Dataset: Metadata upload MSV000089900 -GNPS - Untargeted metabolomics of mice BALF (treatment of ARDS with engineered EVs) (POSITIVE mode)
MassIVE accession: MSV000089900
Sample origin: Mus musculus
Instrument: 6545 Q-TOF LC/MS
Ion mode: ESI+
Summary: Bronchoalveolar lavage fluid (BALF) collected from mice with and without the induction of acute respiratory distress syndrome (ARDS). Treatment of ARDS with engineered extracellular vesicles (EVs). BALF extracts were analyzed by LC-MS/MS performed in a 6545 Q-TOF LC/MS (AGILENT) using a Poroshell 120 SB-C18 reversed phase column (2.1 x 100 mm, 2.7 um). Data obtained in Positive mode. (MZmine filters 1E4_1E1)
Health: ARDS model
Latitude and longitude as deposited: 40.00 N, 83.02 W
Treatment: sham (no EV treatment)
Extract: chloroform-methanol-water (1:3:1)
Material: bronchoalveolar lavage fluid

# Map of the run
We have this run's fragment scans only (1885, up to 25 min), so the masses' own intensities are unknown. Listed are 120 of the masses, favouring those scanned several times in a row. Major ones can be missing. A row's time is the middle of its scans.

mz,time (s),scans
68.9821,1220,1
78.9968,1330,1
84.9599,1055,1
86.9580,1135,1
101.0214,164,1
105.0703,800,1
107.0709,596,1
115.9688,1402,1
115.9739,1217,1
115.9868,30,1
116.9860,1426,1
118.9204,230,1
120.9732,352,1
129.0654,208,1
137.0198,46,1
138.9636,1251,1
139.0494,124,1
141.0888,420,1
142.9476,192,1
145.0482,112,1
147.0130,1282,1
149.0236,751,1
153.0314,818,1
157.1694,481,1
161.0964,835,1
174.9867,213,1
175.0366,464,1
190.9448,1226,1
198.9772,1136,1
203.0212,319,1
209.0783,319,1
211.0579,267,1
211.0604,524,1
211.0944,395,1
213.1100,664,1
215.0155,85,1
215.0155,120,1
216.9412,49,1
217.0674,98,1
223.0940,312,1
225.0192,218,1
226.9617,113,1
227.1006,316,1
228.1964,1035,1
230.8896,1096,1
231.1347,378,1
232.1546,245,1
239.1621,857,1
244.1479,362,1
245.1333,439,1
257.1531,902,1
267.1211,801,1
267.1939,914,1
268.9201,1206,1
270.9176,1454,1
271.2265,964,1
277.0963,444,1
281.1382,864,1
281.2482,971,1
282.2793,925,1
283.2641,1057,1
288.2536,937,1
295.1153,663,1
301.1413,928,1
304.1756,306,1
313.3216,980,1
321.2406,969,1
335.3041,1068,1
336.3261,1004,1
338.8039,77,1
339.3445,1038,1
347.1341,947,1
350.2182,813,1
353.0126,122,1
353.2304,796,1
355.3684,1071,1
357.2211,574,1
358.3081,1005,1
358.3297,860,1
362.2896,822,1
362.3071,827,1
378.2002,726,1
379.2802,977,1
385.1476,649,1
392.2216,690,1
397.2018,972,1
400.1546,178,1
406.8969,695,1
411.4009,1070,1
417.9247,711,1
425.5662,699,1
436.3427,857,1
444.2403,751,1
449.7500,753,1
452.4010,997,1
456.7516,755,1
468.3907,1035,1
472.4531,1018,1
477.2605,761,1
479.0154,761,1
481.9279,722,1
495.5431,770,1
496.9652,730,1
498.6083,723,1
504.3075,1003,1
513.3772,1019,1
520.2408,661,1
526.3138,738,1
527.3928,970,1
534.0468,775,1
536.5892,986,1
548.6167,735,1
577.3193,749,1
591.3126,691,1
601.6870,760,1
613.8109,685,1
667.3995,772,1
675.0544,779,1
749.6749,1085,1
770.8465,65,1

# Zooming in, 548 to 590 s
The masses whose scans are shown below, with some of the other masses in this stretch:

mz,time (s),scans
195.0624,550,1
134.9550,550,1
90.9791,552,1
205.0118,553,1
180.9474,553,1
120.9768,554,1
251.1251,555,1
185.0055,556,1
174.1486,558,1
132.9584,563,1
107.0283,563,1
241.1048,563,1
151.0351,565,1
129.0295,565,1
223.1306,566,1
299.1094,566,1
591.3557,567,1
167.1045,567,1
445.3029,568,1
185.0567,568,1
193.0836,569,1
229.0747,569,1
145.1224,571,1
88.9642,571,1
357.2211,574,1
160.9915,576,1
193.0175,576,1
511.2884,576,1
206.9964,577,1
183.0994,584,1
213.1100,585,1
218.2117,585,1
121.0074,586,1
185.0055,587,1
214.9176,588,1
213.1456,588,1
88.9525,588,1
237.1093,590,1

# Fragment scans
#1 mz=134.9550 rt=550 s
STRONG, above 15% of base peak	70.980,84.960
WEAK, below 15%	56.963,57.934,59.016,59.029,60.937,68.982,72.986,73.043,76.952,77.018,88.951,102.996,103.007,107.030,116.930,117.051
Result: Likely inorganic or metal-containing ion.

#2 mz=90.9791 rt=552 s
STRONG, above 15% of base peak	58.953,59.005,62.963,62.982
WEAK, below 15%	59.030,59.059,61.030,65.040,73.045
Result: Likely salt cluster ion.

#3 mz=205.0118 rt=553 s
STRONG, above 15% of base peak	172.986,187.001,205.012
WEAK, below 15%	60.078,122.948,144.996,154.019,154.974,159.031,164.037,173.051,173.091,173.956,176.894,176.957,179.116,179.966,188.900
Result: Likely inorganic or metal-containing ion. This scan alone may not settle the call.

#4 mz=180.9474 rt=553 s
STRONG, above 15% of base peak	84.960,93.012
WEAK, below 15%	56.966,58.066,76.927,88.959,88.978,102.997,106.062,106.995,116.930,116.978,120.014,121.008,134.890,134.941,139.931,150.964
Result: Likely inorganic or metal-containing ion.

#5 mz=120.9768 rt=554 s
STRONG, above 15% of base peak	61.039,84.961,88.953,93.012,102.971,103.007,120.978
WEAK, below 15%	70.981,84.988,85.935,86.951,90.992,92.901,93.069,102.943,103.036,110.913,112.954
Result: Likely inorganic or metal-containing ion.

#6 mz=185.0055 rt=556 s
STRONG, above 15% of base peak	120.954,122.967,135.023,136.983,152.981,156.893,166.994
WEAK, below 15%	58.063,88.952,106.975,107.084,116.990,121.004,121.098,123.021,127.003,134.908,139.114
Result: Likely inorganic or metal-containing ion.

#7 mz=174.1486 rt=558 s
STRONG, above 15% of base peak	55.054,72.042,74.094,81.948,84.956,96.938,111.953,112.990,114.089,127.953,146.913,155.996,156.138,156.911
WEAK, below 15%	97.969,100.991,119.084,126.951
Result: Likely formula C9H19NO2 ([M+H]+, ion C9H20NO2+). Much of the strong signal is not assigned to this ion.

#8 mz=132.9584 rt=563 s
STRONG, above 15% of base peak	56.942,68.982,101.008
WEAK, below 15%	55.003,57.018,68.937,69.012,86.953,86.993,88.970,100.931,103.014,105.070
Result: Likely inorganic or metal-containing ion.

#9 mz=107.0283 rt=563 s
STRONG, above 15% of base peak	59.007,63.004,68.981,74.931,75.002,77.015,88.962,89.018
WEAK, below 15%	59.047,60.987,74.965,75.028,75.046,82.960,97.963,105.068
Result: Mass differences fit H2O to 89.018, CH4O to 75.002.

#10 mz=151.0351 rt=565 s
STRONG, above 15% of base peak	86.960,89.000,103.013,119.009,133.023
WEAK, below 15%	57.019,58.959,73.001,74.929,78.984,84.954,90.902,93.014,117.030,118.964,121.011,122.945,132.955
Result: Mass differences fit CH4O to 119.009. Candidate ion formulas, none certain: C3H7N2O5+ 0.38.

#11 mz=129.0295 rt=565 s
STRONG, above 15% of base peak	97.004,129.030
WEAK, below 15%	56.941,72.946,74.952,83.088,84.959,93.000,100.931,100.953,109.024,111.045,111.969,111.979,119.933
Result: Mass differences fit HF to 109.024, CH4O to 97.004.

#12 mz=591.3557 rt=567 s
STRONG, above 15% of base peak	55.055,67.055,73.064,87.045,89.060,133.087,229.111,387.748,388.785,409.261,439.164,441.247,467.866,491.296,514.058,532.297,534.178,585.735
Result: [M+H]+ of C26H54O14, probably HO-PEG13-OH, OCCOCCOCCOCCOCCOCCOCCOCCOCCOCCOCCOCCOCCO.
Peak formulas, by exact mass:
55.055 = C4H7+
67.055 = C5H7+
73.064 = C4H9O+
87.045 = C4H7O2+
89.060 = C4H9O2+
133.087 = C6H13O3+
Chance of each structure for C26H54O14 [M+H]+:
HO-PEG13-OH, OCCOCCOCCOCCOCCOCCOCCOCCOCCOCCOCCOCCOCCO: 82%
other: 18%

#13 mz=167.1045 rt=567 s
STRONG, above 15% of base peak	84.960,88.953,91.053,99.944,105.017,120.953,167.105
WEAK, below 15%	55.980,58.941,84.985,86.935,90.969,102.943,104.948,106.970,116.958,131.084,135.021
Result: Best ion formula, uncertain: C8H16NaO2+. Another ion of the same compound would help confirm this. Much of the strong signal is not assigned to this ion.

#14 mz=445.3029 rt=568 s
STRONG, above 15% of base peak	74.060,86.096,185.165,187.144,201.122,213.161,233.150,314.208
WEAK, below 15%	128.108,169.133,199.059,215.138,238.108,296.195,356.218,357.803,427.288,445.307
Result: Likely formula C21H40N4O6 ([M+H]+, ion C21H41N4O6+).
Peak formulas, by exact mass:
74.060 = C3H8NO+
86.096 = C5H12N+
128.108 = C7H14NO+
169.133 = C9H17N2O+
185.165 = C10H21N2O+
187.144 = C9H19N2O2+
201.122 = C9H17N2O3+
215.138 = C10H19N2O3+
233.150 = C10H21N2O4+
238.108 = C12H16NO4+
296.195 = C15H26N3O3+ loss of C6H15NO3
356.218 = C17H30N3O5+ loss of C4H11NO
427.288 = C21H39N4O5+ loss of H2O

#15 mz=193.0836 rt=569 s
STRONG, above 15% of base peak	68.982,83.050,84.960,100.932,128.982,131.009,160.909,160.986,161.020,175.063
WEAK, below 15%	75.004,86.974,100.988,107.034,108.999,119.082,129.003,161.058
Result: Mass differences fit CH4O to 161.058, C2H2O3 to 119.082.

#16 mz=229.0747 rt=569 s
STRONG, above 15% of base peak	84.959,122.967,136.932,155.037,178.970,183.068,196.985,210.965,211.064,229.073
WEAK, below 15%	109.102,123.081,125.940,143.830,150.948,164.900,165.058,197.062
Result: Mass differences fit H2O to 211.064, CH2O2 to 183.068.

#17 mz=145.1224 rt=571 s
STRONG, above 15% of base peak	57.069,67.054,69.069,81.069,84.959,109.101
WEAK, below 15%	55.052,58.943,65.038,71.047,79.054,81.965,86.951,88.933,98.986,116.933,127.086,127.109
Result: Likely formula C8H16O2 ([M+H]+, ion C8H17O2+).
Peak formulas, by exact mass:
55.052 = C4H7+ loss of C4H10O2
57.069 = C4H9+ loss of C4H8O2
65.038 = C5H5+
67.054 = C5H7+
69.069 = C5H9+ loss of C3H8O2
79.054 = C6H7+
81.069 = C6H9+
109.101 = C8H13+ loss of 2 H2O

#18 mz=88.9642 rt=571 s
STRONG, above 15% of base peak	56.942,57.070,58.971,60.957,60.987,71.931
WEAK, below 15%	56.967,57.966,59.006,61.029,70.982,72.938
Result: Likely inorganic or metal-containing ion.

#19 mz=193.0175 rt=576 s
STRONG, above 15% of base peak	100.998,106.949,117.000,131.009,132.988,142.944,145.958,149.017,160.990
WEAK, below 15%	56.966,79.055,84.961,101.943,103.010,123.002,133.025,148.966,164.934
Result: Mass differences fit CH4O to 160.990.

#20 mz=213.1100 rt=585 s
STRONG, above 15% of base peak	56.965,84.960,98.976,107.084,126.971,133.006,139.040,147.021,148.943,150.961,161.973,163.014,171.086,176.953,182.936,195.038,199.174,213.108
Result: Best ion formula, uncertain: C9H18NaO4+. Another ion of the same compound would help confirm this. Much of the strong signal is not assigned to this ion.

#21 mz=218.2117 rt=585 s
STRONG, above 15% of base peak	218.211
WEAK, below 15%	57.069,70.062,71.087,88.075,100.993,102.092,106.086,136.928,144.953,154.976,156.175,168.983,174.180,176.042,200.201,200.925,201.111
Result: Tentatively 2-[2-hydroxyethyl(octyl)amino]ethanol, CCCCCCCCN(CCO)CCO (C12H27NO2, [M+H]+). Likely class: Organonitrogen compounds.
Peak formulas, by exact mass:
57.069 = C4H9+ loss of C8H19NO2
71.087 = C5H11+ loss of C7H17NO2
88.075 = C4H10NO+ loss of C8H18O
102.092 = C5H12NO+ loss of C7H16O
106.086 = C4H12NO2+ loss of C8H16
156.175 = C10H22N+ loss of C2H6O2
200.201 = C12H26NO+ loss of H2O
218.211 = C12H28NO2+ (precursor)
Chance of each structure:
2-[2-hydroxyethyl(octyl)amino]ethanol, CCCCCCCCN(CCO)CCO as [M+H]+: 56%
Dodecanoic acid, CCCCCCCCCCCC(=O)O as [M+NH4]+: 7%
other: 37%

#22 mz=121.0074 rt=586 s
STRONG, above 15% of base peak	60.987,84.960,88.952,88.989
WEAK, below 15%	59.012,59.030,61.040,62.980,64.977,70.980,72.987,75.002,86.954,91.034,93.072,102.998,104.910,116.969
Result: Likely inorganic or metal-containing ion. This scan alone may not settle the call.

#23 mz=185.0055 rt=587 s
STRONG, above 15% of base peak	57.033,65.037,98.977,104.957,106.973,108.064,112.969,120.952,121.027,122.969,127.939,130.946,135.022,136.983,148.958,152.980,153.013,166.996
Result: Likely inorganic or metal-containing ion. This scan alone may not settle the call.

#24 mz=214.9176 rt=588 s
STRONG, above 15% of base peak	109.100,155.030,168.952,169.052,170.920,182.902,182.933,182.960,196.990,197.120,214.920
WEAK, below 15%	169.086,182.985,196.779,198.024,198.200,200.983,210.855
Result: Likely inorganic or metal-containing ion. This scan alone may not settle the call.

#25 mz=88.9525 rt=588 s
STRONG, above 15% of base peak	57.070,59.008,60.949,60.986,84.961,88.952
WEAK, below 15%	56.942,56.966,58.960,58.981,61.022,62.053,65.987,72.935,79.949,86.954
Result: Likely inorganic or metal-containing ion.

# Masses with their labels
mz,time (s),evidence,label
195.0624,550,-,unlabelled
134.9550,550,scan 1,probably an inorganic or metal-containing ion
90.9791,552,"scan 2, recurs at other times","probably a salt cluster ion (perhaps background, or a peak's tail)"
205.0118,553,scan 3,probably an inorganic or metal-containing ion
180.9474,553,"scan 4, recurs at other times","probably an inorganic or metal-containing ion (perhaps background, or a peak's tail)"
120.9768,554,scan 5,probably an inorganic or metal-containing ion
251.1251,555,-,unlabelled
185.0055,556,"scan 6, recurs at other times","probably an inorganic or metal-containing ion (perhaps background, or a peak's tail)"
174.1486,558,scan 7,probably C9H19NO2 [M+H]+ (the spectrum may be mixed)
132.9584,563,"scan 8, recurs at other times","probably an inorganic or metal-containing ion (perhaps background, or a peak's tail)"
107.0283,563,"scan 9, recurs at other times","unlabelled (perhaps background, or a peak's tail)"
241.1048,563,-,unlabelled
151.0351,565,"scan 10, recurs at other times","unlabelled (perhaps background, or a peak's tail)"
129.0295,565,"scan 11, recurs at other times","unlabelled (perhaps background, or a peak's tail)"
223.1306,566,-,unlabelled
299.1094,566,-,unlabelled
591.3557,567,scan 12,"likely HO-PEG13-OH, C26H54O14 [M+H]+, usually a lab contaminant"
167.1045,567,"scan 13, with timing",probably [M+Na]+ of the molecule that gives 145.1224 (C8H16O2)
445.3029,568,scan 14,probably C21H40N4O6 [M+H]+
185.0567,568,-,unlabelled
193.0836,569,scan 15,unlabelled
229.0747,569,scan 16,unlabelled
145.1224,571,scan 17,probably C8H16O2 [M+H]+
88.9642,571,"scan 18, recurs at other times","probably an inorganic or metal-containing ion (perhaps background, or a peak's tail)"
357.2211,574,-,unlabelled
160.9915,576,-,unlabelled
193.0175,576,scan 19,unlabelled
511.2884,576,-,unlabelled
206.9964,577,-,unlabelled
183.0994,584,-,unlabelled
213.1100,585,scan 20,tentatively C9H18NaO4+ (the spectrum may be mixed)
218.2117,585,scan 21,"tentatively 2-[2-hydroxyethyl(octyl)amino]ethanol, C12H27NO2 [M+H]+, usually a lab contaminant"
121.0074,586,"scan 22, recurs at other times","probably an inorganic or metal-containing ion (perhaps background, or a peak's tail)"
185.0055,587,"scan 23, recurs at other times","probably an inorganic or metal-containing ion (perhaps background, or a peak's tail)"
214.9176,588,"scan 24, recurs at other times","probably an inorganic or metal-containing ion (perhaps background, or a peak's tail)"
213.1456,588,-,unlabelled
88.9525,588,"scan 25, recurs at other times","probably an inorganic or metal-containing ion (perhaps background, or a peak's tail)"
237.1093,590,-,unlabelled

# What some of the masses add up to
- At 571 s, 2 masses probably come from one molecule, C8H16O2: 145.1224 [M+H]+ and 167.1045 [M+Na]+.